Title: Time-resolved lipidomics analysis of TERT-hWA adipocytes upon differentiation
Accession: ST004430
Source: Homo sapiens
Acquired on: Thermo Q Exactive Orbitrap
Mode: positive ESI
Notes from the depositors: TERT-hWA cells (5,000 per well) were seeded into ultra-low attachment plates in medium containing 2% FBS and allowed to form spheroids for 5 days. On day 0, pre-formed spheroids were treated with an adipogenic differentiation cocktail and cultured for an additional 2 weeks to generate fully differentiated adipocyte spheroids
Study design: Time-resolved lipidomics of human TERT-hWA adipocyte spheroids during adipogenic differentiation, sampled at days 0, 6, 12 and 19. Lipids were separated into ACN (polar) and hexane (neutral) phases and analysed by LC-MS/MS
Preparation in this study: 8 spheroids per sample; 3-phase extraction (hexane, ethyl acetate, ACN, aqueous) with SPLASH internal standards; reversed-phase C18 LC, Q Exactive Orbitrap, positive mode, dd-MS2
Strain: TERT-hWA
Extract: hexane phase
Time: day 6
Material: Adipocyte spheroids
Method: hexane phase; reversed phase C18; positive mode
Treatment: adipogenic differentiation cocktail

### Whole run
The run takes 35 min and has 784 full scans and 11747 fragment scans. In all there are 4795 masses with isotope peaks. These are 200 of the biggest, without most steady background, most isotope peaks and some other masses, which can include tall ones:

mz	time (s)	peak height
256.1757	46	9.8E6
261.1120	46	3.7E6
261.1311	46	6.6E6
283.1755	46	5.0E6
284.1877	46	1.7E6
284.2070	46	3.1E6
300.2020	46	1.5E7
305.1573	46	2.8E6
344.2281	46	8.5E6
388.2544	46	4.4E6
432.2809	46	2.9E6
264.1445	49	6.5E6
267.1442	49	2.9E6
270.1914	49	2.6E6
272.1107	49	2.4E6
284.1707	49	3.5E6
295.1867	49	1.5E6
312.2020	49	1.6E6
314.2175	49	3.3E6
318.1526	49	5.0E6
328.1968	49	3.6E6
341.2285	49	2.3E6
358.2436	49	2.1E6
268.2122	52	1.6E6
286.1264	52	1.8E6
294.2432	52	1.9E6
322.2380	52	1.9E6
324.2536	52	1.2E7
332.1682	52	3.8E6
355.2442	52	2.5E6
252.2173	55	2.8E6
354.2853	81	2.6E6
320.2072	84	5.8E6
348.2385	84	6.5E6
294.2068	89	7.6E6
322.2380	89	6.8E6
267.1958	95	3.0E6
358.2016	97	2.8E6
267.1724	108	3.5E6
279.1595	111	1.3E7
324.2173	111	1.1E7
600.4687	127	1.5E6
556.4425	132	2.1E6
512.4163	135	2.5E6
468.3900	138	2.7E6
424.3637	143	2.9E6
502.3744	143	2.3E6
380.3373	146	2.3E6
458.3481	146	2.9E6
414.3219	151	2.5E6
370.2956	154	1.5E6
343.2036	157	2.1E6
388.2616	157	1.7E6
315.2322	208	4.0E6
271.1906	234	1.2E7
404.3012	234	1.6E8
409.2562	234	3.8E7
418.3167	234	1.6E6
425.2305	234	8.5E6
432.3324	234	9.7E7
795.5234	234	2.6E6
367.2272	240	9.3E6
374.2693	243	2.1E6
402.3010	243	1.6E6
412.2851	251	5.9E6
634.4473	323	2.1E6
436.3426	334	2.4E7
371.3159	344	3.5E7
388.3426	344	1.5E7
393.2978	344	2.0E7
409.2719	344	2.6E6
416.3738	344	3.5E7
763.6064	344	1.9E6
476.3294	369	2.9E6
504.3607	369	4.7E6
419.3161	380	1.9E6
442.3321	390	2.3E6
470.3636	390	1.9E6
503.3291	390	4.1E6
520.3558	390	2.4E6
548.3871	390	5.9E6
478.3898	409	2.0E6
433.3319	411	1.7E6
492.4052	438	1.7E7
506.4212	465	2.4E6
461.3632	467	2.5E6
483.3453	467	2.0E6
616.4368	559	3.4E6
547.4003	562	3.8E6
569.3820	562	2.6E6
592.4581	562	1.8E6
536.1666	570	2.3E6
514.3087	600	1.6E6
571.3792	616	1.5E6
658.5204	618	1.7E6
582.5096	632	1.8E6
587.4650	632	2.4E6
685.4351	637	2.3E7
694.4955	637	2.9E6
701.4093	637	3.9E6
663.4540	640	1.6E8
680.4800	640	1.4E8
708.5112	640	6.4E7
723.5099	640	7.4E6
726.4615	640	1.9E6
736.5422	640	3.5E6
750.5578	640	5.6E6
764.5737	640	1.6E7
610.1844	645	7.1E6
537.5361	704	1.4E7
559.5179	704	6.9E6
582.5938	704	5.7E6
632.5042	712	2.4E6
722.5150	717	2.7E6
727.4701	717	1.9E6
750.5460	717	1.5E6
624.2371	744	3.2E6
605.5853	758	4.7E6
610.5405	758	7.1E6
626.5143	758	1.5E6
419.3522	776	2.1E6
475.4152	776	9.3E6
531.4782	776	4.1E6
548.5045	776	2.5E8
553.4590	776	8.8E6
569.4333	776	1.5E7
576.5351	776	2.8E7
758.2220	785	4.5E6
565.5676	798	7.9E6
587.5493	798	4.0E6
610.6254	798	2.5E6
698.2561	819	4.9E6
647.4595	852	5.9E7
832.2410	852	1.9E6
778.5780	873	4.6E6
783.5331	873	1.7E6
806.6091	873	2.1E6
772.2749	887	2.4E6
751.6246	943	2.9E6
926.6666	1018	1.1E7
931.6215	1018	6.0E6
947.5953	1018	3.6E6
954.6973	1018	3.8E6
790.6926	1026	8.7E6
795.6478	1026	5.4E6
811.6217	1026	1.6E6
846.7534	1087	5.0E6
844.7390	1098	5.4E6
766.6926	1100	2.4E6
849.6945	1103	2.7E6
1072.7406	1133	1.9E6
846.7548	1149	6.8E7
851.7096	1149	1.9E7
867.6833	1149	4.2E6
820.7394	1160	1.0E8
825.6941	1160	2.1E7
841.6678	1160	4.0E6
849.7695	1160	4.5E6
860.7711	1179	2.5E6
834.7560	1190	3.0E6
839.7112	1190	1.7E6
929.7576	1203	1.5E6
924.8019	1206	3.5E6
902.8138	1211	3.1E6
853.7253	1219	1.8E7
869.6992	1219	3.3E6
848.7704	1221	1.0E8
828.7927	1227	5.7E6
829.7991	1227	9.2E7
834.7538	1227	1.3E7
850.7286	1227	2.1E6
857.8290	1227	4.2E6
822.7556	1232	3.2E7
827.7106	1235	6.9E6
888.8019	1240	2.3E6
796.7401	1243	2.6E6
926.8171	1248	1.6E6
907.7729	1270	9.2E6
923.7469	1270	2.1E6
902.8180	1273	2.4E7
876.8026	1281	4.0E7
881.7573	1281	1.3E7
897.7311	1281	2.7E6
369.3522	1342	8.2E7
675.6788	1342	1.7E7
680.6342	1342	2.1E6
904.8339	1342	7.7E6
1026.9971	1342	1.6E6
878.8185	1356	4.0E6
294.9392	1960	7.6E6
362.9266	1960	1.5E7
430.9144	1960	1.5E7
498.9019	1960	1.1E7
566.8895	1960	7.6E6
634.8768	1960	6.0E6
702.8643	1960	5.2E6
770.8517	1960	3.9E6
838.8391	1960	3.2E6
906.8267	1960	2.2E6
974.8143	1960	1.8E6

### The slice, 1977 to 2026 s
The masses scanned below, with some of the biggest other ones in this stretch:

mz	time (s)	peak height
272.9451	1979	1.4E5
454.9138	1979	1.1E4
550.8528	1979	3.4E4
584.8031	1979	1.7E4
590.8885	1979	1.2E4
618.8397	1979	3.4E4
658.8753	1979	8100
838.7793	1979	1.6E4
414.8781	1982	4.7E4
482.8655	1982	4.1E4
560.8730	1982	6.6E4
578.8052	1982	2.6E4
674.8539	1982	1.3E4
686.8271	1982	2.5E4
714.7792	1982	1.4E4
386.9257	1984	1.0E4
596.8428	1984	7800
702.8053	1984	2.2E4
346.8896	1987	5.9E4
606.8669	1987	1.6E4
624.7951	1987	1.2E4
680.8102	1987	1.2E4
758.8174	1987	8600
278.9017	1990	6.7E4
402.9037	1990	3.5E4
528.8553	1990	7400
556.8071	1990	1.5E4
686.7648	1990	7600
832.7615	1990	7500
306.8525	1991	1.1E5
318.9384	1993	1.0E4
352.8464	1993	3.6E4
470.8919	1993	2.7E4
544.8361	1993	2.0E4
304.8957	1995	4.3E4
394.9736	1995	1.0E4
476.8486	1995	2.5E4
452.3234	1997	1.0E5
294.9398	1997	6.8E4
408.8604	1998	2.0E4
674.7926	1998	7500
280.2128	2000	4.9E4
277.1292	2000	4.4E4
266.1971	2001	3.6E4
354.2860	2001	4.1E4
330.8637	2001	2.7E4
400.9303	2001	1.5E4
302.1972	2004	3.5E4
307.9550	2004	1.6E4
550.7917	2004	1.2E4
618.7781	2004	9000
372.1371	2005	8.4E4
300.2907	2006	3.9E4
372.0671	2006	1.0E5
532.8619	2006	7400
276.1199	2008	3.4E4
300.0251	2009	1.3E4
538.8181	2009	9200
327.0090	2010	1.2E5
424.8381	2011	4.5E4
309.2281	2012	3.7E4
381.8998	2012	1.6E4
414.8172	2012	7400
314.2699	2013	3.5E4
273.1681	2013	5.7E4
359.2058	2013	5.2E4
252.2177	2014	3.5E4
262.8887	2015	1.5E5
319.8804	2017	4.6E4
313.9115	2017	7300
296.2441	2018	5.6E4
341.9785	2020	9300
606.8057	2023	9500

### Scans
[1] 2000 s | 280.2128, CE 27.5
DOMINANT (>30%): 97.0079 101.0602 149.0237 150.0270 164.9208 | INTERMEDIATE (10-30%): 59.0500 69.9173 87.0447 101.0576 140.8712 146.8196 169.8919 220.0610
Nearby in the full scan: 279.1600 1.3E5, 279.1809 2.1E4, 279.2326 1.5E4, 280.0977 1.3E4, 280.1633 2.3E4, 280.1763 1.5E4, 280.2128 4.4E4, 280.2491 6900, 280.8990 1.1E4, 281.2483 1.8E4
No formula scored well. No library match. The spectrum may be mixed.

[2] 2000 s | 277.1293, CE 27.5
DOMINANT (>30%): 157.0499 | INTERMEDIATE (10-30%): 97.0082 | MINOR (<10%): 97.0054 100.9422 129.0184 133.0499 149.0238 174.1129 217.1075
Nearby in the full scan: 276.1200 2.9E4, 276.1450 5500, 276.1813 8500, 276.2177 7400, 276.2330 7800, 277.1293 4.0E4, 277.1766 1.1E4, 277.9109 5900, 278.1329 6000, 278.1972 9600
Likely Triethyl citrate, CCOC(=O)CC(O)(CC(=O)OCC)C(=O)OCC (C12H20O7, [M+H]+).
Chance of each structure for C12H20O7 [M+H]+: Triethyl citrate, CCOC(=O)CC(O)(CC(=O)OCC)C(=O)OCC 0.84; something else 0.16

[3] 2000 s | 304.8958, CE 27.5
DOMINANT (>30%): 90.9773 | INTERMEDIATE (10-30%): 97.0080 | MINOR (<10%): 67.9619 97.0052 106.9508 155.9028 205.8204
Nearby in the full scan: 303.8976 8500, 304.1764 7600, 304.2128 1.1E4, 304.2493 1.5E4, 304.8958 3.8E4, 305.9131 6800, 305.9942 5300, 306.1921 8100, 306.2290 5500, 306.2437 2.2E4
Likely inorganic or metal-containing ion. This scan alone may not settle the call.

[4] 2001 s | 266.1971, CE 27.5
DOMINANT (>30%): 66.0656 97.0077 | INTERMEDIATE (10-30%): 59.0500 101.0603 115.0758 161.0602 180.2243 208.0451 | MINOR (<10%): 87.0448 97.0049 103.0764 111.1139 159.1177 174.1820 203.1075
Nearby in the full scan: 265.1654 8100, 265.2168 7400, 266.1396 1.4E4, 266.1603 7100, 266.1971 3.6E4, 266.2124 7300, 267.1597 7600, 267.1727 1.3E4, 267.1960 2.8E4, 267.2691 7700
No formula scored well. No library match. The spectrum may be mixed.

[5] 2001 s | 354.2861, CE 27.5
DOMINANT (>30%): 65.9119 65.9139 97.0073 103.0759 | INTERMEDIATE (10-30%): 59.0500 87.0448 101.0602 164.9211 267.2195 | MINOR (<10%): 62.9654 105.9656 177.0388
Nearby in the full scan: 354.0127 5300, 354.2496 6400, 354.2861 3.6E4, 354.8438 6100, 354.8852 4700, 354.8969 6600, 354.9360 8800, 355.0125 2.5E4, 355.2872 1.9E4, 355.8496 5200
Fragments with one fitting formula: 103.0759 C5H11O2+, 101.0602 C5H9O2+, 87.0448 C4H7O2+. No formula scored well. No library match.

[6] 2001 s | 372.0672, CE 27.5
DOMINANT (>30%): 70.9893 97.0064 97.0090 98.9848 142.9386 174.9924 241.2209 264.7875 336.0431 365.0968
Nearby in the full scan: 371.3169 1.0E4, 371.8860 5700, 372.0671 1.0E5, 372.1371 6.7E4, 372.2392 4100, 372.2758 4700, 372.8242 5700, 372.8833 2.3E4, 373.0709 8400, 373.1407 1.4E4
Likely inorganic or metal-containing ion. This scan alone may not settle the call.

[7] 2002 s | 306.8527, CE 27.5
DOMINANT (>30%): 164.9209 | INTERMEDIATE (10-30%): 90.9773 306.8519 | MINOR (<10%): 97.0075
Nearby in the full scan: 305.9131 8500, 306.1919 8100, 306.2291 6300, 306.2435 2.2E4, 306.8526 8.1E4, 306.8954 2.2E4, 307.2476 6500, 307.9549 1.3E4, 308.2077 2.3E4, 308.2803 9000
Likely inorganic or metal-containing ion.

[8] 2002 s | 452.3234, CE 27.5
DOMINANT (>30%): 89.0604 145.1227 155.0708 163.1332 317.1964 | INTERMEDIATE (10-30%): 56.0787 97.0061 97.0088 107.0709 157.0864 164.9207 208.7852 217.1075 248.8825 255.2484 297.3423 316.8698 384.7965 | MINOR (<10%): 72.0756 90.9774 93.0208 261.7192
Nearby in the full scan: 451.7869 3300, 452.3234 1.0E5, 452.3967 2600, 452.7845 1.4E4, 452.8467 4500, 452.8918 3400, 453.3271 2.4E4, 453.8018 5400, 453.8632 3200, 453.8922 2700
Fragment formulas: 217.1075 C10H17O5+, 163.1332 C8H19O3+, 157.0864 C8H13O3+, 155.0708 C8H11O3+, 145.1227 C8H17O2+, 89.0604 C4H9O2+. Tentatively Bis[2-(2-butoxyethoxy)ethyl] hexandioate, CCCCOCCOCCOC(=O)CCCCC(=O)OCCOCCOCCCC (C22H42O8, [M+NH4]+).
Chance of each structure for C22H42O8 [M+NH4]+: Bis[2-(2-butoxyethoxy)ethyl] hexandioate, CCCCOCCOCCOC(=O)CCCCC(=O)OCCOCCOCCCC 0.67; something else 0.33

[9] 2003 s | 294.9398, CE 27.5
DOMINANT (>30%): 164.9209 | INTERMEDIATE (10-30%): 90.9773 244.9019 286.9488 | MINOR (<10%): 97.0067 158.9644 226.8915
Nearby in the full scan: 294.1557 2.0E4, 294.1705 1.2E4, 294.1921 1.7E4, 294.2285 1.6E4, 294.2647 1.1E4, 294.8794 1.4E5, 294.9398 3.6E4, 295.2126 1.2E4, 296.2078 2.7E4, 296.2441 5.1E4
Likely salt cluster ion. This scan alone may not settle the call. The spectrum may be mixed.

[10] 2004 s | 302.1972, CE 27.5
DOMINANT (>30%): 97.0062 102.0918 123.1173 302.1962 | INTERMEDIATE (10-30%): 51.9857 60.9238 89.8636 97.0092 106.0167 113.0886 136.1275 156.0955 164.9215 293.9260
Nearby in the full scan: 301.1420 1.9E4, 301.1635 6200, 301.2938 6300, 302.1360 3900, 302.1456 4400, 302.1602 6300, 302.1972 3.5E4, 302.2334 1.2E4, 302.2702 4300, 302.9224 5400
Fragments with one fitting formula: 123.1173 C9H15+, 102.0918 C5H12NO+. No formula scored well. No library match. The spectrum may be mixed.

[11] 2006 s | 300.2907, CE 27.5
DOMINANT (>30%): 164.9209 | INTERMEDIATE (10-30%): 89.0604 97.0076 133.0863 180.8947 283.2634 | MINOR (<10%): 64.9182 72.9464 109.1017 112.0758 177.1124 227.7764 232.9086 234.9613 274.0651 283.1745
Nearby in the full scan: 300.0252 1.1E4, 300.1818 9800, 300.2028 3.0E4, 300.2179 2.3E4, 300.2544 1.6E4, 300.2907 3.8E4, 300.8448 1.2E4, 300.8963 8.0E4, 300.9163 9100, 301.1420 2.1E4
Tentative composition C18H38NO2+. Much of the strong signal is not assigned to this ion. The spectrum may be mixed.

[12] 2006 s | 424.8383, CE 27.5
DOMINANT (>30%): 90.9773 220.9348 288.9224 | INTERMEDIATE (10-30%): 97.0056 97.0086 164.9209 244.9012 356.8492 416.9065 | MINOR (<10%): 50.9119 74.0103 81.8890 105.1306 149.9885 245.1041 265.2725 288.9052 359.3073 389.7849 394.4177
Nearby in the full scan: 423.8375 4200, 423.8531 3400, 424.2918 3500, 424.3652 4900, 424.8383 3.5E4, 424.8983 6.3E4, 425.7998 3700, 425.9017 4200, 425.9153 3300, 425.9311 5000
Likely inorganic or metal-containing ion. The spectrum may be mixed.

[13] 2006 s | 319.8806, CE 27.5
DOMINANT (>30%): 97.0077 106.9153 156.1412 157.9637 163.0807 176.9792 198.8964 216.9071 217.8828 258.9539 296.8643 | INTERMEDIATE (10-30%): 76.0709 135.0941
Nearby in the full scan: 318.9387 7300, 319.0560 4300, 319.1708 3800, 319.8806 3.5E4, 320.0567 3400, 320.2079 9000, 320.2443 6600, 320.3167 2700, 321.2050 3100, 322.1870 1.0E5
Likely inorganic or metal-containing ion. The spectrum may be mixed.

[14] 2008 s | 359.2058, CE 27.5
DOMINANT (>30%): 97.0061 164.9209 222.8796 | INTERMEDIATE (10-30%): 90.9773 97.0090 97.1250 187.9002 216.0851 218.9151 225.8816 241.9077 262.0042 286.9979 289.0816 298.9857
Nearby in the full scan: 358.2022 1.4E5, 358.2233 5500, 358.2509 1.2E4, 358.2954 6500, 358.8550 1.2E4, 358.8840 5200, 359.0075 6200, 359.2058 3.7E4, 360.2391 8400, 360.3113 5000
Tentative composition C21H28NO4+. The selected precursor is its M+1 isotope peak. The spectrum may be mixed.

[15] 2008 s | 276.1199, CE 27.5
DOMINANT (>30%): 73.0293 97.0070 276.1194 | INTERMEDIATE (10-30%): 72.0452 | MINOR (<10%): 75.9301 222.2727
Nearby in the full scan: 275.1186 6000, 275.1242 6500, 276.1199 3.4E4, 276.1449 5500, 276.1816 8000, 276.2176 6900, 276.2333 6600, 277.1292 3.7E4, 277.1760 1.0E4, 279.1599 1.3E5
Fragments with one fitting formula: 73.0293 C3H5O2+, 72.0452 C3H6NO+. No formula scored well. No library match. The spectrum may be mixed.

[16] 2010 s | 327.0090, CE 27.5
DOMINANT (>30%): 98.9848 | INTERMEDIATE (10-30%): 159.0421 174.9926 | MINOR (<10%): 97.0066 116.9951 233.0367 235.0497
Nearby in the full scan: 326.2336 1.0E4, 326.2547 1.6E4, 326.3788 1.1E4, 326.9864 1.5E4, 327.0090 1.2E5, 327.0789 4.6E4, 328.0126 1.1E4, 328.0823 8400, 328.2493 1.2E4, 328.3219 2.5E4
Tentative composition C9H19Cl3O4P+.

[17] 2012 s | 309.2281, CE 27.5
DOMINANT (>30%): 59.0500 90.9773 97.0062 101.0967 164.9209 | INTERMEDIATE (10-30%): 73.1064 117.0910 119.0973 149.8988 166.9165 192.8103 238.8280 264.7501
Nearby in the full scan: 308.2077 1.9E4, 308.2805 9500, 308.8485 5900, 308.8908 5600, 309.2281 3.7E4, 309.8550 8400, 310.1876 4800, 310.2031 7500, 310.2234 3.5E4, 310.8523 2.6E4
Tentatively PPG (5), CC(O)COC(C)COC(C)COC(C)COC(C)CO (C15H32O6, [M+H]+). Much of the strong signal is not assigned to this ion. The spectrum may be mixed.

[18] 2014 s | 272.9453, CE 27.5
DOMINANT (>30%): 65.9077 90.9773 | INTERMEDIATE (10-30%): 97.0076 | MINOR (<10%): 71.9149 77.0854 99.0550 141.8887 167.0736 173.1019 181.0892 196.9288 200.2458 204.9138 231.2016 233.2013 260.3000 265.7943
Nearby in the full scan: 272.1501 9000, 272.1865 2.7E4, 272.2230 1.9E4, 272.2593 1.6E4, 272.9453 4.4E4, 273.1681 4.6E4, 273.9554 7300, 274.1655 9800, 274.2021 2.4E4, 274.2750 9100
Likely inorganic or metal-containing ion. The spectrum may be mixed.

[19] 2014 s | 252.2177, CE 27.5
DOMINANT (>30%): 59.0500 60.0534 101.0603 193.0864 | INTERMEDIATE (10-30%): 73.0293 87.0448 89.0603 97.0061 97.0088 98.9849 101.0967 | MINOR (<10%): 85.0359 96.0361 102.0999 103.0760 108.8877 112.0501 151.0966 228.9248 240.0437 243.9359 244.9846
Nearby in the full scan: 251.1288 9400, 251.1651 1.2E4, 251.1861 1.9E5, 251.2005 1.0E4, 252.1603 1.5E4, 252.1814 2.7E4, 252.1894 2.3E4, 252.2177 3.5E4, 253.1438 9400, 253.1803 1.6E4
No formula scored well. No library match. The spectrum may be mixed.

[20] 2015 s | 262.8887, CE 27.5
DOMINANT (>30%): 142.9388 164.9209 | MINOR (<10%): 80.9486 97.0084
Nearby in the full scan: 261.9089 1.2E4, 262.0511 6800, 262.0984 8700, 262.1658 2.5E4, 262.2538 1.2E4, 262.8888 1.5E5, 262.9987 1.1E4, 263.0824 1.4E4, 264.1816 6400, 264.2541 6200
Likely inorganic or metal-containing ion.

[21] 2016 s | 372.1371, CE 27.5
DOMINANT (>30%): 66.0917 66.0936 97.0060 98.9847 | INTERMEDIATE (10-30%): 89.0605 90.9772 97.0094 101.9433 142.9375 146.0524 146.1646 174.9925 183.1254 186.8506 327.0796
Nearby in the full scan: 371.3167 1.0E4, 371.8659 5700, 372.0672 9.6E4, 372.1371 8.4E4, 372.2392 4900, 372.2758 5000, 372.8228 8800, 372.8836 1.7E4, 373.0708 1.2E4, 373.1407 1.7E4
Fragments with one fitting formula: 89.0605 C4H9O2+. No formula scored well. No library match. The spectrum may be mixed.

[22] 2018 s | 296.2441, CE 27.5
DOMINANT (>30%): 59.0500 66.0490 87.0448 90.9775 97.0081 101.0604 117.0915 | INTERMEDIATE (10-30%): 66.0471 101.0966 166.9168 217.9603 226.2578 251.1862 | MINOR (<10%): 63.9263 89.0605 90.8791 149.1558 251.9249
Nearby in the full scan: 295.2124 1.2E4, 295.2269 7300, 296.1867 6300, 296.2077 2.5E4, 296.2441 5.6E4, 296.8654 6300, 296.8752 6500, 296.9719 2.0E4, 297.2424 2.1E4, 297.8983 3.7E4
Tentative composition C14H34NO5+. The call may need more than this one scan. The spectrum may be mixed.
Chance of each structure for C14H30O5 [M+NH4]+: 1-[2-[2-[2-(2-ethoxyethoxy)ethoxy]ethoxy]ethoxy]butane, CCCCOCCOCCOCCOCCOCC 0.35; something else 0.65

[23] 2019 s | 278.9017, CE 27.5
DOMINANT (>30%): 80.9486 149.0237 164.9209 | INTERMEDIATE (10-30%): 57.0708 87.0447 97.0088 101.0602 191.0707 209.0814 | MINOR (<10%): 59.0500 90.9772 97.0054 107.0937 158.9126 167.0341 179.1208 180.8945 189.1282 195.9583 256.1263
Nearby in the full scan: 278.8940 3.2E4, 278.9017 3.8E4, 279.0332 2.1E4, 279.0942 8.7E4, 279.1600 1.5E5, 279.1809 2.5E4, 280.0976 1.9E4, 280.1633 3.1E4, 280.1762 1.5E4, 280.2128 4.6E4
No formula scored well. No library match. The spectrum may be mixed.

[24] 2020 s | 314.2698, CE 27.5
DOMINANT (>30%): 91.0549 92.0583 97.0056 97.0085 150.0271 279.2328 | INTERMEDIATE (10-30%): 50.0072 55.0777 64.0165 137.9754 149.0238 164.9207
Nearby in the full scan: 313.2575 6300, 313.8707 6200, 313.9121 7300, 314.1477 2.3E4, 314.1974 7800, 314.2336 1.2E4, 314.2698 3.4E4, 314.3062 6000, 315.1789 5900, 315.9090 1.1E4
Precursor loses H2O + NH3 to 279.2328. Fragments: 279.2328 C18H31O2+, 91.0549 C7H7+. A weak lead: FA 18:2;O, C18H32O3, [M+NH4]+. Much of the strong signal is not assigned to this ion. The spectrum may be mixed.

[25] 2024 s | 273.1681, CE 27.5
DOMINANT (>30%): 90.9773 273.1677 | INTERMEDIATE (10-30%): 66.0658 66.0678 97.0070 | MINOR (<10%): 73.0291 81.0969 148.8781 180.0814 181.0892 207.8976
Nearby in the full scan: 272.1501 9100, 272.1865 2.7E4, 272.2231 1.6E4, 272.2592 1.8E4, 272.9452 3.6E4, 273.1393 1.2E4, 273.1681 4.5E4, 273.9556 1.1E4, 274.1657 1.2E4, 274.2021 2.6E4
Tentative composition C12H26NaO5+. Another ion of the same compound would help confirm this. The spectrum may be mixed.

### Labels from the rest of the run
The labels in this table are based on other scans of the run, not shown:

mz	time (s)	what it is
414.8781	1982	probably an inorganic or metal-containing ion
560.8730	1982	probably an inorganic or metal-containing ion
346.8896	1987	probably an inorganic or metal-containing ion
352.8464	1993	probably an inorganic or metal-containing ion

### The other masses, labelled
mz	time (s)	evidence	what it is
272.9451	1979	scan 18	probably an inorganic or metal-containing ion
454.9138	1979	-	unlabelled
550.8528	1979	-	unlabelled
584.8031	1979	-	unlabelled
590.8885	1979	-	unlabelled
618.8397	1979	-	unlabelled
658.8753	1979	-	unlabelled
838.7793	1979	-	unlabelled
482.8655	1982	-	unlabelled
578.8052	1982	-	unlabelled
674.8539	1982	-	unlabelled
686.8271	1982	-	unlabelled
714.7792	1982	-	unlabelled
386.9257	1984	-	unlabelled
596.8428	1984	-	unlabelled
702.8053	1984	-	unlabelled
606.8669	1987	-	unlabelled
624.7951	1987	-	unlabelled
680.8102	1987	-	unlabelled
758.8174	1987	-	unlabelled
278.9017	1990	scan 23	unlabelled
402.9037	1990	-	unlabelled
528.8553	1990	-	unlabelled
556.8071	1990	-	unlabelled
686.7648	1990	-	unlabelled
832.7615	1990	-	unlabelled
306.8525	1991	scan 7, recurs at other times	probably an inorganic or metal-containing ion (perhaps background, or a peak's tail)
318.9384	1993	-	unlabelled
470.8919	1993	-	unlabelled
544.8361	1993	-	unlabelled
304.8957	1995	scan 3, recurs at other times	probably an inorganic or metal-containing ion (perhaps background, or a peak's tail)
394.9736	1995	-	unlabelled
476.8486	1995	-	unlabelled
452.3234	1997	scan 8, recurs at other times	tentatively Bis[2-(2-butoxyethoxy)ethyl] hexandioate, C22H42O8 [M+NH4]+, usually a lab contaminant (perhaps background, or a peak's tail)
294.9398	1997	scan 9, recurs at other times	probably a salt cluster ion (perhaps background, or a peak's tail)
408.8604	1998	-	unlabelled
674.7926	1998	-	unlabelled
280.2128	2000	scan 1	unlabelled
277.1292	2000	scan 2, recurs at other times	likely Triethyl citrate, C12H20O7 [M+H]+, usually a lab contaminant (perhaps background, or a peak's tail)
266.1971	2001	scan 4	unlabelled
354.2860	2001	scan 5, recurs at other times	unlabelled (perhaps background, or a peak's tail)
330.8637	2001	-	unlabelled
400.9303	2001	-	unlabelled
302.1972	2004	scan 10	unlabelled
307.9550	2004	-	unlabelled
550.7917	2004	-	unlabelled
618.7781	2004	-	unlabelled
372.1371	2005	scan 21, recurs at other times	unlabelled (perhaps background, or a peak's tail)
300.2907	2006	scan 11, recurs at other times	tentatively C18H38NO2+ (the spectrum may be mixed) (perhaps background, or a peak's tail)
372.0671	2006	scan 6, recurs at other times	probably an inorganic or metal-containing ion (perhaps background, or a peak's tail)
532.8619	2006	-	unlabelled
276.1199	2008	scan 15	unlabelled
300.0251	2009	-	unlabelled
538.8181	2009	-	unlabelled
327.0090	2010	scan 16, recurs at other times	tentatively C9H19Cl3O4P+ (perhaps background, or a peak's tail)
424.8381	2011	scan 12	probably an inorganic or metal-containing ion
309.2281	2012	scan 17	tentatively PPG (5), C15H32O6 [M+H]+ (the spectrum may be mixed), usually a lab contaminant
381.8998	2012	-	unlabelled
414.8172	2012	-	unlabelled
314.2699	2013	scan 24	tentatively FA 18:2;O, C18H32O3 [M+NH4]+ (the spectrum may be mixed)
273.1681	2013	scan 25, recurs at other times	tentatively C12H26NaO5+ (the spectrum may be mixed) (perhaps background, or a peak's tail)
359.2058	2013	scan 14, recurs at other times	perhaps an isotope peak of C21H28NO4+ (perhaps background, or a peak's tail)
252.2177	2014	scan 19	unlabelled
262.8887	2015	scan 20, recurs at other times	probably an inorganic or metal-containing ion (perhaps background, or a peak's tail)
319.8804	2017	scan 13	probably an inorganic or metal-containing ion
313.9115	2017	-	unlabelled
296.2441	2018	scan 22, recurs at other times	tentatively C14H34NO5+ (the spectrum may be mixed) (perhaps background, or a peak's tail)
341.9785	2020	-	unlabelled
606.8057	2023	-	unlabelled